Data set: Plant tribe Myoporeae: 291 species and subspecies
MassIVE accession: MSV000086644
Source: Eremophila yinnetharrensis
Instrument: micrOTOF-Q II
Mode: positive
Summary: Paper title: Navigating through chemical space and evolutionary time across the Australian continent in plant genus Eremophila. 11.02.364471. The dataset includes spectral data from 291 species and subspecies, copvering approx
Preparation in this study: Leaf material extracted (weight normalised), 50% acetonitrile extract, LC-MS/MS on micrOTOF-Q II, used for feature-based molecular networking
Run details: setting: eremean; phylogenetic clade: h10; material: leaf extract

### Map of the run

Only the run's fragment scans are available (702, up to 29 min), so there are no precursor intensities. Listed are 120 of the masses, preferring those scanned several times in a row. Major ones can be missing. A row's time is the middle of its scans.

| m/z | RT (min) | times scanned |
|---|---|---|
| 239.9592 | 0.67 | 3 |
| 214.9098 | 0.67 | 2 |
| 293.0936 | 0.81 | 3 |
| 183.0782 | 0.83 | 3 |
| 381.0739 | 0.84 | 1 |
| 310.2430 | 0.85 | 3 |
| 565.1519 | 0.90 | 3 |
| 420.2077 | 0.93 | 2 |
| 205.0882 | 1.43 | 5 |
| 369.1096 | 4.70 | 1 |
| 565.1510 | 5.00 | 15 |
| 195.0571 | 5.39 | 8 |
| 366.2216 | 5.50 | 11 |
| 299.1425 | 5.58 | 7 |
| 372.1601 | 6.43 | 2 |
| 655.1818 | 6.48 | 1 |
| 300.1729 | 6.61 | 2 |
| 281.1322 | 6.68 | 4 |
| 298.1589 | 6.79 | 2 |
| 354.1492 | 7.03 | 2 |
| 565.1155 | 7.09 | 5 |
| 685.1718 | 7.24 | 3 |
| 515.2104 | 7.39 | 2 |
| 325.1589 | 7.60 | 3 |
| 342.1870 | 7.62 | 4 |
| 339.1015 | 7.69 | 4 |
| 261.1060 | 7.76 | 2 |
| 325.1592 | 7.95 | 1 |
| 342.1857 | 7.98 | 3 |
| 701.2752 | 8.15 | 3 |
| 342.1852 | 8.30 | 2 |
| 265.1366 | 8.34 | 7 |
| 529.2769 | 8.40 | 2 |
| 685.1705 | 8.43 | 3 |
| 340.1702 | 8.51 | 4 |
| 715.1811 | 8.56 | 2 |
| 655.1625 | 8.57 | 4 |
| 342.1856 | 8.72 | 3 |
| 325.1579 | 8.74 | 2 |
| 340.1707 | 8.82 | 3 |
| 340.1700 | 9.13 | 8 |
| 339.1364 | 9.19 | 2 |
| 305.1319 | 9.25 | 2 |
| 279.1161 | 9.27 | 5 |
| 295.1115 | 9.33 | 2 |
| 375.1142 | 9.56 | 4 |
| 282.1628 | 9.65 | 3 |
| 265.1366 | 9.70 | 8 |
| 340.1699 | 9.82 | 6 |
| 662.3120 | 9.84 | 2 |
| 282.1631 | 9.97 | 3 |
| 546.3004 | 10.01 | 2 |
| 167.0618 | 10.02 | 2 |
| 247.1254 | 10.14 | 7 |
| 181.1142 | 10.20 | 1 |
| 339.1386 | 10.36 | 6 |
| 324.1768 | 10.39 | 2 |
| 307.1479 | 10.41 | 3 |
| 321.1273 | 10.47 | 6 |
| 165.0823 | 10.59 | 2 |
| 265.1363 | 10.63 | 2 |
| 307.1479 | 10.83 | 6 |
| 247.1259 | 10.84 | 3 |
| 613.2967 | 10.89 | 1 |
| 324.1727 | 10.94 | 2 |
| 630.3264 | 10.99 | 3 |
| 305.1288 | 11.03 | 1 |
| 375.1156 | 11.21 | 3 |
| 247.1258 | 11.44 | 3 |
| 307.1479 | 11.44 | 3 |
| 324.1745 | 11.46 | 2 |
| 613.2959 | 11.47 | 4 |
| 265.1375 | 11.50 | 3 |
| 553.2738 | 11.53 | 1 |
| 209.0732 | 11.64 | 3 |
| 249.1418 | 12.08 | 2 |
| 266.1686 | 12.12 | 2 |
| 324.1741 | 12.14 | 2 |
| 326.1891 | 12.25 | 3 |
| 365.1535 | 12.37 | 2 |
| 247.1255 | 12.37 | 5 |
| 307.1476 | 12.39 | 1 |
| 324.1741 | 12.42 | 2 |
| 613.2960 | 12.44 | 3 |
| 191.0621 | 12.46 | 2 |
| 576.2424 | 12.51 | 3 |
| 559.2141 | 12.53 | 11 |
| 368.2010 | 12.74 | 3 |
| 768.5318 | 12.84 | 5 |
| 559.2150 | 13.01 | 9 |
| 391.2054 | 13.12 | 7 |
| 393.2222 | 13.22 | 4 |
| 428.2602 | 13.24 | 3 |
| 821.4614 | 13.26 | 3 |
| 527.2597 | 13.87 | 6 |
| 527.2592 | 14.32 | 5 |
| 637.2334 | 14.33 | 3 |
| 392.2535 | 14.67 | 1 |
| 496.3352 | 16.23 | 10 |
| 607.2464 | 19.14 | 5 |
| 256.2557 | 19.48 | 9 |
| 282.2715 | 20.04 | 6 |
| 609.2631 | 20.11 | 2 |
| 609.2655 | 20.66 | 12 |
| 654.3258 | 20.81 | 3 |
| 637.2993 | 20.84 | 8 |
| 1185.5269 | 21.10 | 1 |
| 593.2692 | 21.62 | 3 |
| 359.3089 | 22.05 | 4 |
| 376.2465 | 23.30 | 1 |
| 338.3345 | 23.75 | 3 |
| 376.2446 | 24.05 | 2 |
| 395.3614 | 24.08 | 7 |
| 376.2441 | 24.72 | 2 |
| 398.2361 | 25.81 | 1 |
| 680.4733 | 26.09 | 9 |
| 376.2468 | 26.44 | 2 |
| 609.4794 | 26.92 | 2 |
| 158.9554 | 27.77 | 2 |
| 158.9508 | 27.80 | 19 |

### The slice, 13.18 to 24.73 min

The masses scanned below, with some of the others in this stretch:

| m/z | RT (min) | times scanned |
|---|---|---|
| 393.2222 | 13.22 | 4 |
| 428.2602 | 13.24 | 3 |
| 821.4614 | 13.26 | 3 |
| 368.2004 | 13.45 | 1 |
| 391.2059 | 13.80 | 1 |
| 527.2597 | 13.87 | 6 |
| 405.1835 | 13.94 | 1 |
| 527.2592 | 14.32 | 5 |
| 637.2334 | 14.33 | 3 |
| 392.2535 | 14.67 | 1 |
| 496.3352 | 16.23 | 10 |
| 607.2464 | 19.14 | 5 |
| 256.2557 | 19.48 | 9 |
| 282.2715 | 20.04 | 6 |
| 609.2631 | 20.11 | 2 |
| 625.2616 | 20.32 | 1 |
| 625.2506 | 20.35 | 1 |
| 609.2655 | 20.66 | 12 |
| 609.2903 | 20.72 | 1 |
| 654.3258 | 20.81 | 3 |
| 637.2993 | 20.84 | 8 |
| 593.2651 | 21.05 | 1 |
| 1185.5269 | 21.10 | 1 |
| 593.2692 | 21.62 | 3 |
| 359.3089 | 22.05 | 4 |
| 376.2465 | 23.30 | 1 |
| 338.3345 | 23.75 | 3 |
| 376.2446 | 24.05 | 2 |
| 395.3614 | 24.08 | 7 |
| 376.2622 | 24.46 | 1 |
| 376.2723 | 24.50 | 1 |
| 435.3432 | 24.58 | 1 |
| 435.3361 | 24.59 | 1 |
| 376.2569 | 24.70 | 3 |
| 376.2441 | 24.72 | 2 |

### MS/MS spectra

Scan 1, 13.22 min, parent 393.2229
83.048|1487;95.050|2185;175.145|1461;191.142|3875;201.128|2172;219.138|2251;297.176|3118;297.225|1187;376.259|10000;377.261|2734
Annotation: Ion formula probably C22H33O6+. Some main peaks are unassigned, so the spectrum may be mixed.

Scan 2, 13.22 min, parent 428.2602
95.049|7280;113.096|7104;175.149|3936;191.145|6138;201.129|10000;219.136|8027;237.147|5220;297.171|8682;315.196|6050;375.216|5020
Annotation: Composition C22H38NO7+; not identified further. Estimated probability 0.94. Class: Prenol lipids. This scan alone may not settle the call.
Assigned peaks:
  375.216 = C22H31O5+
  315.196 = C20H27O3+
  297.171 = C16H25O5+
  237.147 = C14H21O3+
  219.136 = C14H19O2+
  201.129 = C14H17O+
  191.145 = C13H19O+
  175.149 = C13H19+
  113.096 = C7H13O+
  95.049 = C6H7O+

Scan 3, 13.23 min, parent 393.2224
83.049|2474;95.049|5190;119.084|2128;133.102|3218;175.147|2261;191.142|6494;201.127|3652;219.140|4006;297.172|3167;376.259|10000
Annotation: Ion formula probably C22H33O6+. This ion alone may not settle the call. Estimated probability 0.72.
Assigned peaks:
  297.172 = C16H25O5+
  201.127 = C14H17O+
  191.142 = C13H19O+
  175.147 = C13H19+
  133.102 = C10H13+
  119.084 = C9H11+
  95.049 = C6H7O+
  83.049 = C5H7O+

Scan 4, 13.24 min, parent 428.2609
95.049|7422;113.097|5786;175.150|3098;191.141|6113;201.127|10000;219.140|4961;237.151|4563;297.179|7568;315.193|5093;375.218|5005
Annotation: Composition C22H38NO7+; not identified further. Estimated probability 0.94. Class: Prenol lipids. This scan alone may not settle the call.
Assigned peaks:
  375.218 = C22H31O5+
  315.193 = C20H27O3+
  237.151 = C14H21O3+
  219.140 = C14H19O2+
  201.127 = C14H17O+
  191.141 = C13H19O+
  113.097 = C7H13O+
  95.049 = C6H7O+

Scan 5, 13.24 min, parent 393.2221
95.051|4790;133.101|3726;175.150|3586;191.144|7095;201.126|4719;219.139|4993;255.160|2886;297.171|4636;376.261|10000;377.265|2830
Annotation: Ion formula probably C22H33O6+. This ion alone may not settle the call. Estimated probability 0.75.
Assigned peaks:
  297.171 = C16H25O5+
  255.160 = C14H23O4+
  219.139 = C14H19O2+
  201.126 = C14H17O+
  191.144 = C13H19O+
  175.150 = C13H19+
  133.101 = C10H13+

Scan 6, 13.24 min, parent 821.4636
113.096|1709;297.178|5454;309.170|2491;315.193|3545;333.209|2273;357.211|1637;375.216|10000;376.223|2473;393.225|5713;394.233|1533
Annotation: Ion formula probably C44H69O14+. Estimated probability 0.84.
Assigned peaks:
  375.216 = C22H31O5+
  357.211 = C15H33O9+
  333.209 = C20H29O4+
  315.193 = C20H27O3+
  309.170 = C17H25O5+
  113.096 = C7H13O+

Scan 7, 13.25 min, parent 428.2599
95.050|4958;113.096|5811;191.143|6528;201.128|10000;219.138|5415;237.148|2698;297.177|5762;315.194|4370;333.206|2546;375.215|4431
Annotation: Composition C22H38NO7+; not identified further. This scan alone may not settle the call. Estimated probability 0.91.
Assigned peaks:
  375.215 = C22H31O5+
  333.206 = C20H29O4+
  315.194 = C20H27O3+
  237.148 = C14H21O3+
  219.138 = C14H19O2+
  201.128 = C14H17O+
  191.143 = C13H19O+
  113.096 = C7H13O+
  95.050 = C6H7O+

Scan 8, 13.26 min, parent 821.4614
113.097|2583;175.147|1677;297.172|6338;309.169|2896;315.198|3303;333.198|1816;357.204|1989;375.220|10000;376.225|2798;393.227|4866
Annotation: Ion formula probably C44H69O14+. This scan alone may not settle the call. Estimated probability 0.83.
Assigned peaks:
  393.227 = C22H33O6+
  375.220 = C22H31O5+
  357.204 = C22H29O4+
  315.198 = C20H27O3+
  309.169 = C17H25O5+
  297.172 = C16H25O5+
  175.147 = C13H19+
  113.097 = C7H13O+

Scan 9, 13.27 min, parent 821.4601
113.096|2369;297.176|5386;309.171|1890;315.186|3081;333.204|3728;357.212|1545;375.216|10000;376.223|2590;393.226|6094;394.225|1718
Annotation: Ion formula probably C44H69O14+. Estimated probability 0.84.
Assigned peaks:
  393.226 = C22H33O6+
  375.216 = C22H31O5+
  357.212 = C15H33O9+
  333.204 = C20H29O4+
  309.171 = C17H25O5+
  113.096 = C7H13O+

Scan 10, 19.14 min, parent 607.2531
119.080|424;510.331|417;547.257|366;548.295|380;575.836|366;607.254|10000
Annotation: Ion formula probably C32H40NaO10+. This scan alone may not settle the call.

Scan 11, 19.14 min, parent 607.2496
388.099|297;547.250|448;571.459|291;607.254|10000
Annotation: Ion formula probably C32H40NaO10+. This scan alone may not settle the call.

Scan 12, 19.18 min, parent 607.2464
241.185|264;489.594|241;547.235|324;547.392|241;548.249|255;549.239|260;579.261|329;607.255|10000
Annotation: Ion formula probably C32H40NaO10+. This scan alone may not settle the call.

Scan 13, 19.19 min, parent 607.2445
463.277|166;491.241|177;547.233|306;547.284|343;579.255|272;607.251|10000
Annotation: Ion formula probably C32H40NaO10+. This scan alone may not settle the call. Estimated probability 0.75.
Assigned peaks:
  607.251 = C32H40NaO10+ (precursor)
  579.255 = C31H40NaO9+

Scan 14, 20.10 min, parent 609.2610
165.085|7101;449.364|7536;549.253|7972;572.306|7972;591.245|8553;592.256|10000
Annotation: Ion formula probably C32H42NaO10+. This scan alone may not settle the call.

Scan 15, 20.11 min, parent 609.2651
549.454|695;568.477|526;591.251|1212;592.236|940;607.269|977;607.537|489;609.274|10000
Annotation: Ion formula probably C32H42NaO10+. This scan alone may not settle the call.

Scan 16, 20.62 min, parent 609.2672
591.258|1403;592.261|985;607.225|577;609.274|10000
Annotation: Ion formula probably C32H42NaO10+. Estimated probability 0.79.
Assigned peaks:
  591.258 = C32H40NaO9+

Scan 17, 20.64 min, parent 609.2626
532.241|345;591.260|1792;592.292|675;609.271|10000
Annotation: Ion formula probably C32H42NaO10+. This scan alone may not settle the call. Estimated probability 0.78.
Assigned peaks:
  609.271 = C32H42NaO10+ (precursor)
  591.260 = C32H40NaO9+

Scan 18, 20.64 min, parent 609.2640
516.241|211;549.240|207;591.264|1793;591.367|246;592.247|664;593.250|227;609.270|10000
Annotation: Ion formula probably C32H42NaO10+. This scan alone may not settle the call.

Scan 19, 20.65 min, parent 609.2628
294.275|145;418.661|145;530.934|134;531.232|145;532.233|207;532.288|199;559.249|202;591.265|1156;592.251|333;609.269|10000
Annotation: Ion formula probably C32H42NaO10+. This scan alone may not settle the call.

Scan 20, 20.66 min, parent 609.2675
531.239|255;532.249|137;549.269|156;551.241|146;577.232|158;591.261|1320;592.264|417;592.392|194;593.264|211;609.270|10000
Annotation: Ion formula probably C32H42NaO10+. This scan alone may not settle the call. Estimated probability 0.78.
Assigned peaks:
  609.270 = C32H42NaO10+ (precursor)
  591.261 = C32H40NaO9+

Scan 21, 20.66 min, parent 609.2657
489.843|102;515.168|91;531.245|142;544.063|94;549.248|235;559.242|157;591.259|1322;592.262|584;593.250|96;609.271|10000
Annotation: Ion formula probably C32H42NaO10+. This scan alone may not settle the call. Estimated probability 0.78.
Assigned peaks:
  609.271 = C32H42NaO10+ (precursor)
  591.259 = C32H40NaO9+

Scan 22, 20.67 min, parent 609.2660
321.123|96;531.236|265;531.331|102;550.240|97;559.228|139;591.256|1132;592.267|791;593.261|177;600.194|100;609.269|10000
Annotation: Ion formula probably C32H42NaO10+. This scan alone may not settle the call. Estimated probability 0.78.
Assigned peaks:
  609.269 = C32H42NaO10+ (precursor)
  591.256 = C32H40NaO9+

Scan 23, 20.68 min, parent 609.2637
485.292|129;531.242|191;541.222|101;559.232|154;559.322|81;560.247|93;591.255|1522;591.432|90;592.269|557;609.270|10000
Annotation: Ion formula probably C32H42NaO10+. This scan alone may not settle the call. Estimated probability 0.78.
Assigned peaks:
  609.270 = C32H42NaO10+ (precursor)
  591.255 = C32H40NaO9+
  531.242 = C32H35O7+

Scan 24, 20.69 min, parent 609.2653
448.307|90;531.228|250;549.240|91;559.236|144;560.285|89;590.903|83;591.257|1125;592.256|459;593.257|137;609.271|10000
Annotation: Ion formula probably C32H42NaO10+. This scan alone may not settle the call. Estimated probability 0.78.
Assigned peaks:
  609.271 = C32H42NaO10+ (precursor)
  591.257 = C32H40NaO9+
  549.240 = C30H38NaO8+

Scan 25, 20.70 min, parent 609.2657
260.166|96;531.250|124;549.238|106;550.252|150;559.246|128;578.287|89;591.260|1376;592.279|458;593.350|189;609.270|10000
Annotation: Ion formula probably C32H42NaO10+. This scan alone may not settle the call. Estimated probability 0.78.
Assigned peaks:
  609.270 = C32H42NaO10+ (precursor)
  591.260 = C32H40NaO9+
  559.246 = C28H40NaO10+

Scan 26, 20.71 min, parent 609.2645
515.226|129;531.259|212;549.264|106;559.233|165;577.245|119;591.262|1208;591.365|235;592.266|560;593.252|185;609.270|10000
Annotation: Ion formula probably C32H42NaO10+. This scan alone may not settle the call. Estimated probability 0.78.
Assigned peaks:
  609.270 = C32H42NaO10+ (precursor)
  591.262 = C32H40NaO9+
  577.245 = C31H38NaO9+

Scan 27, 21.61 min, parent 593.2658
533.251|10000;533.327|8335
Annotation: Ion formula probably C32H42NaO9+. This scan alone may not settle the call. Estimated probability 0.77.
Assigned peaks:
  533.251 = C30H38NaO7+

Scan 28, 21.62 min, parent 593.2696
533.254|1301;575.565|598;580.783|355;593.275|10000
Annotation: Ion formula probably C32H42NaO9+. This scan alone may not settle the call. Estimated probability 0.78.

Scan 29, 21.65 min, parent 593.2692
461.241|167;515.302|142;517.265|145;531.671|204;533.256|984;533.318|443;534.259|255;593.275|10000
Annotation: Ion formula probably C32H42NaO9+. This scan alone may not settle the call.

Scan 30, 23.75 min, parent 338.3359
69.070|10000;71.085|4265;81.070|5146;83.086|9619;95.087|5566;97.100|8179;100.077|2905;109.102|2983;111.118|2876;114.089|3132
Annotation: Ion formula probably C22H44NO+. Estimated probability 0.80.
Assigned peaks:
  114.089 = C6H12NO+
  111.118 = C8H15+
  109.102 = C8H13+
  100.077 = C5H10NO+
  97.100 = C7H13+
  95.087 = C7H11+
  83.086 = C6H11+
  81.070 = C6H9+
  71.085 = C5H11+
  69.070 = C5H9+

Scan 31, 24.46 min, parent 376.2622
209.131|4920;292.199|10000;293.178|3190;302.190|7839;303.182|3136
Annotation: Ion formula probably C21H34N3O3+. This scan alone may not settle the call. Estimated probability 0.57.
Assigned peaks:
  292.199 = C16H26N3O2+
Ranked candidates for C21H33N3O3 [M+H]+:
  CC(C)(C)C(=O)Nc1cc(NC(=O)C(C)(C)C)cc(NC(=O)C(C)(C)C)c1: 38%
  other: 62%

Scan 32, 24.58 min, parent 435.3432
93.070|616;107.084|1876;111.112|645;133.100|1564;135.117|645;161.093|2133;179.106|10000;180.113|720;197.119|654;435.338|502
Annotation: C27H47O4+; most likely C27H46O4 as [M+H]+. No structure assigned. This scan alone may not settle the call. Estimated probability 0.88.
Assigned peaks:
  197.119 = C11H17O3+
  179.106 = C11H15O2+
  135.117 = C10H15+
  133.100 = C10H13+
  107.084 = C8H11+
  93.070 = C7H9+
Ranked candidates for C27H46O4 [M+H]+:
  3-O-palmitoylloliolide, CCCCCCCCCCCCCCCC(=O)OC1CC(C)(C)C2=CC(=O)OC2(C)C1: 42%
  other: 58%

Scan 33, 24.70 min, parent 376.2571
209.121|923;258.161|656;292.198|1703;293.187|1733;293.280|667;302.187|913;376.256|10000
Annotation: Tentatively CC(C)(C)C(=O)Nc1cc(NC(=O)C(C)(C)C)cc(NC(=O)C(C)(C)C)c1 (C21H33N3O3, [M+H]+). This scan alone may not settle the call. Estimated probability 0.66.
Assigned peaks:
  376.256 = C21H34N3O3+ (precursor)
  302.187 = C17H24N3O2+
  258.161 = C15H20N3O+
Ranked candidates for C21H33N3O3 [M+H]+:
  CC(C)(C)C(=O)Nc1cc(NC(=O)C(C)(C)C)cc(NC(=O)C(C)(C)C)c1: 66%
  other: 34%

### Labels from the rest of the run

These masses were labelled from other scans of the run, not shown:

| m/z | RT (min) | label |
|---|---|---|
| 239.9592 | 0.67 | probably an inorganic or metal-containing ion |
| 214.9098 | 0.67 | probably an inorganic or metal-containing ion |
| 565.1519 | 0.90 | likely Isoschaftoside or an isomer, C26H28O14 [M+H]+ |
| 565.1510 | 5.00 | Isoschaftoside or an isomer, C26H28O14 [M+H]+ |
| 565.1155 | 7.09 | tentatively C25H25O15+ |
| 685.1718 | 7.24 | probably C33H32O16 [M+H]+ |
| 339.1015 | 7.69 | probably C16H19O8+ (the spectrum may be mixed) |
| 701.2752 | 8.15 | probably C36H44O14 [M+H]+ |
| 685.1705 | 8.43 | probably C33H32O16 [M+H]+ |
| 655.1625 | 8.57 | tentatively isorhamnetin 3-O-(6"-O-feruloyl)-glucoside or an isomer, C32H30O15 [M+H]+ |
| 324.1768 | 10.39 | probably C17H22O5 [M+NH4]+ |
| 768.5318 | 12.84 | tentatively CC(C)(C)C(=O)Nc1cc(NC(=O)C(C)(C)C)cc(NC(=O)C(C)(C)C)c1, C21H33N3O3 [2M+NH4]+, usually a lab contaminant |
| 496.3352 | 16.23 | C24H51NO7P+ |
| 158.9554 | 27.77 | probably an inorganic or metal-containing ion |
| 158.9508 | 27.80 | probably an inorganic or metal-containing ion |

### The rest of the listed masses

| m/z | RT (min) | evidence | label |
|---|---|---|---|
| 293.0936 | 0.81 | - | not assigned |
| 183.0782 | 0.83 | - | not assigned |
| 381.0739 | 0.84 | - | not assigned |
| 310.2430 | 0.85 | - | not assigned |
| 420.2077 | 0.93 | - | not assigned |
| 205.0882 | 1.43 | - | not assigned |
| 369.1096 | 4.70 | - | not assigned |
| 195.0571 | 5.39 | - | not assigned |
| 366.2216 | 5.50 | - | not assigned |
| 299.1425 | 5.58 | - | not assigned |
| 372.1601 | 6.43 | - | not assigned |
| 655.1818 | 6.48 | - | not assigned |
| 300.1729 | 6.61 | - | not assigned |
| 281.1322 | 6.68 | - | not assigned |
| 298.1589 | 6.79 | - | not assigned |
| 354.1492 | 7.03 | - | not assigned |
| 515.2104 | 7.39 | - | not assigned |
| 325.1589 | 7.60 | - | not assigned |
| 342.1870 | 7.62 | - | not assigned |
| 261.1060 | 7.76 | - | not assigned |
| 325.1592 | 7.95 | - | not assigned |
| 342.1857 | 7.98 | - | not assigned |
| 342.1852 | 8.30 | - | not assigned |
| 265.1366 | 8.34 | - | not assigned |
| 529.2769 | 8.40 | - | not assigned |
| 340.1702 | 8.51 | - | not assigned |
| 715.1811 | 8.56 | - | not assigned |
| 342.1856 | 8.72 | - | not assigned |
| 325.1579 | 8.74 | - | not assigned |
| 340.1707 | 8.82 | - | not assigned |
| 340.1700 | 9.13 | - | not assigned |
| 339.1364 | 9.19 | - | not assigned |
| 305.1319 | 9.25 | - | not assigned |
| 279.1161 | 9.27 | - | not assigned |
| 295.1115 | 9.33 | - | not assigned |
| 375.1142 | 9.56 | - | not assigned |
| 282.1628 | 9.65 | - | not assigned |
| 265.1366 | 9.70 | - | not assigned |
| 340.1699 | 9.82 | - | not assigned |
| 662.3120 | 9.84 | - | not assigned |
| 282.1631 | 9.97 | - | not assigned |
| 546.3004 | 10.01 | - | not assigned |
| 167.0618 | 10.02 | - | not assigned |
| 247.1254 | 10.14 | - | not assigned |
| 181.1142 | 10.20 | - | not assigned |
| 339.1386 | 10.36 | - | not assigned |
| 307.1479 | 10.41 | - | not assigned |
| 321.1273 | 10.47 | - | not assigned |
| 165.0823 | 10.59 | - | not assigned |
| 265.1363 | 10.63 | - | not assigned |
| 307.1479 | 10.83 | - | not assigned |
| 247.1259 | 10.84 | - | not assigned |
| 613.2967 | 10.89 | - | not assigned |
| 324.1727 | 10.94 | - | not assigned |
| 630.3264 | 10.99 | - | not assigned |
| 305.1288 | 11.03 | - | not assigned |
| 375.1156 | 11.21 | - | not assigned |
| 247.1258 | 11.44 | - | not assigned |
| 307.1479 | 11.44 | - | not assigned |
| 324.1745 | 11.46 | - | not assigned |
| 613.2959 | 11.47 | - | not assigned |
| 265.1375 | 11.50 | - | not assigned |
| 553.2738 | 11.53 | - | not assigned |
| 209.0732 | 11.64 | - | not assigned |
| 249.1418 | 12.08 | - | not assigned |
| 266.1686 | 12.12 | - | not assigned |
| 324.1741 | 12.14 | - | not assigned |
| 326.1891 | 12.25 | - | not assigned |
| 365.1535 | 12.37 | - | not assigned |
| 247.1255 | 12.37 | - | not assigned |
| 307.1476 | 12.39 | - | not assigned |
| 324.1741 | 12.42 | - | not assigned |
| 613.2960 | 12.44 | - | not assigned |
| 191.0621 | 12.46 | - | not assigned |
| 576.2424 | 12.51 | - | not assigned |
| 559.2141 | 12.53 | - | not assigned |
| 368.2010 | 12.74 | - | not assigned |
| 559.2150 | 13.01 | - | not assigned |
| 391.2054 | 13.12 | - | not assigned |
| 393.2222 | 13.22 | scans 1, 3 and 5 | tentatively C22H33O6+ (the spectrum may be mixed) |
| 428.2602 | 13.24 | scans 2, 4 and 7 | probably C22H38NO7+ |
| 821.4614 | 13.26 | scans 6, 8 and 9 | tentatively C44H69O14+ |
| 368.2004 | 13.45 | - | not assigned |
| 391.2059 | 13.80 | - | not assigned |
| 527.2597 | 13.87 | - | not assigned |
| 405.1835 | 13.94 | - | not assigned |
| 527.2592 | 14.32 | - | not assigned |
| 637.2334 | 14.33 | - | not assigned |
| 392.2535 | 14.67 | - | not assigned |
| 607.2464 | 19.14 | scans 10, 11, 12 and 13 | tentatively C32H40NaO10+ |
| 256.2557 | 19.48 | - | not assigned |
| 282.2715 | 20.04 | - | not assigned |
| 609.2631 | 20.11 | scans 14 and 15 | tentatively C32H42NaO10+ |
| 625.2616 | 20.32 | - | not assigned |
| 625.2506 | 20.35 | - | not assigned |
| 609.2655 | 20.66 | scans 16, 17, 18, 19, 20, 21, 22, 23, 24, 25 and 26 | tentatively C32H42NaO10+ |
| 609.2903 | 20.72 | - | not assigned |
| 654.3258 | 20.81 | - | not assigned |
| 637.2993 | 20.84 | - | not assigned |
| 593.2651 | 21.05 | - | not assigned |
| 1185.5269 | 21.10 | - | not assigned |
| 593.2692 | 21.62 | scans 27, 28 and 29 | tentatively C32H42NaO9+ |
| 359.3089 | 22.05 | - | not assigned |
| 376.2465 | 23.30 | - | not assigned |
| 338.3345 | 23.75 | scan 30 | tentatively C22H44NO+ |
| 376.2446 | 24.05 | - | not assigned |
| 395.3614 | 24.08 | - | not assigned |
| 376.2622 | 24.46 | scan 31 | tentatively C21H34N3O3+ |
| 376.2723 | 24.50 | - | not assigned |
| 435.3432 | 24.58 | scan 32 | probably C27H46O4 [M+H]+ |
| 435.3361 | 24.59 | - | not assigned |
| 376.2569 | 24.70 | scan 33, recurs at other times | tentatively CC(C)(C)C(=O)Nc1cc(NC(=O)C(C)(C)C)cc(NC(=O)C(C)(C)C)c1, C21H33N3O3 [M+H]+, usually a lab contaminant (perhaps background, or a peak's tail) |
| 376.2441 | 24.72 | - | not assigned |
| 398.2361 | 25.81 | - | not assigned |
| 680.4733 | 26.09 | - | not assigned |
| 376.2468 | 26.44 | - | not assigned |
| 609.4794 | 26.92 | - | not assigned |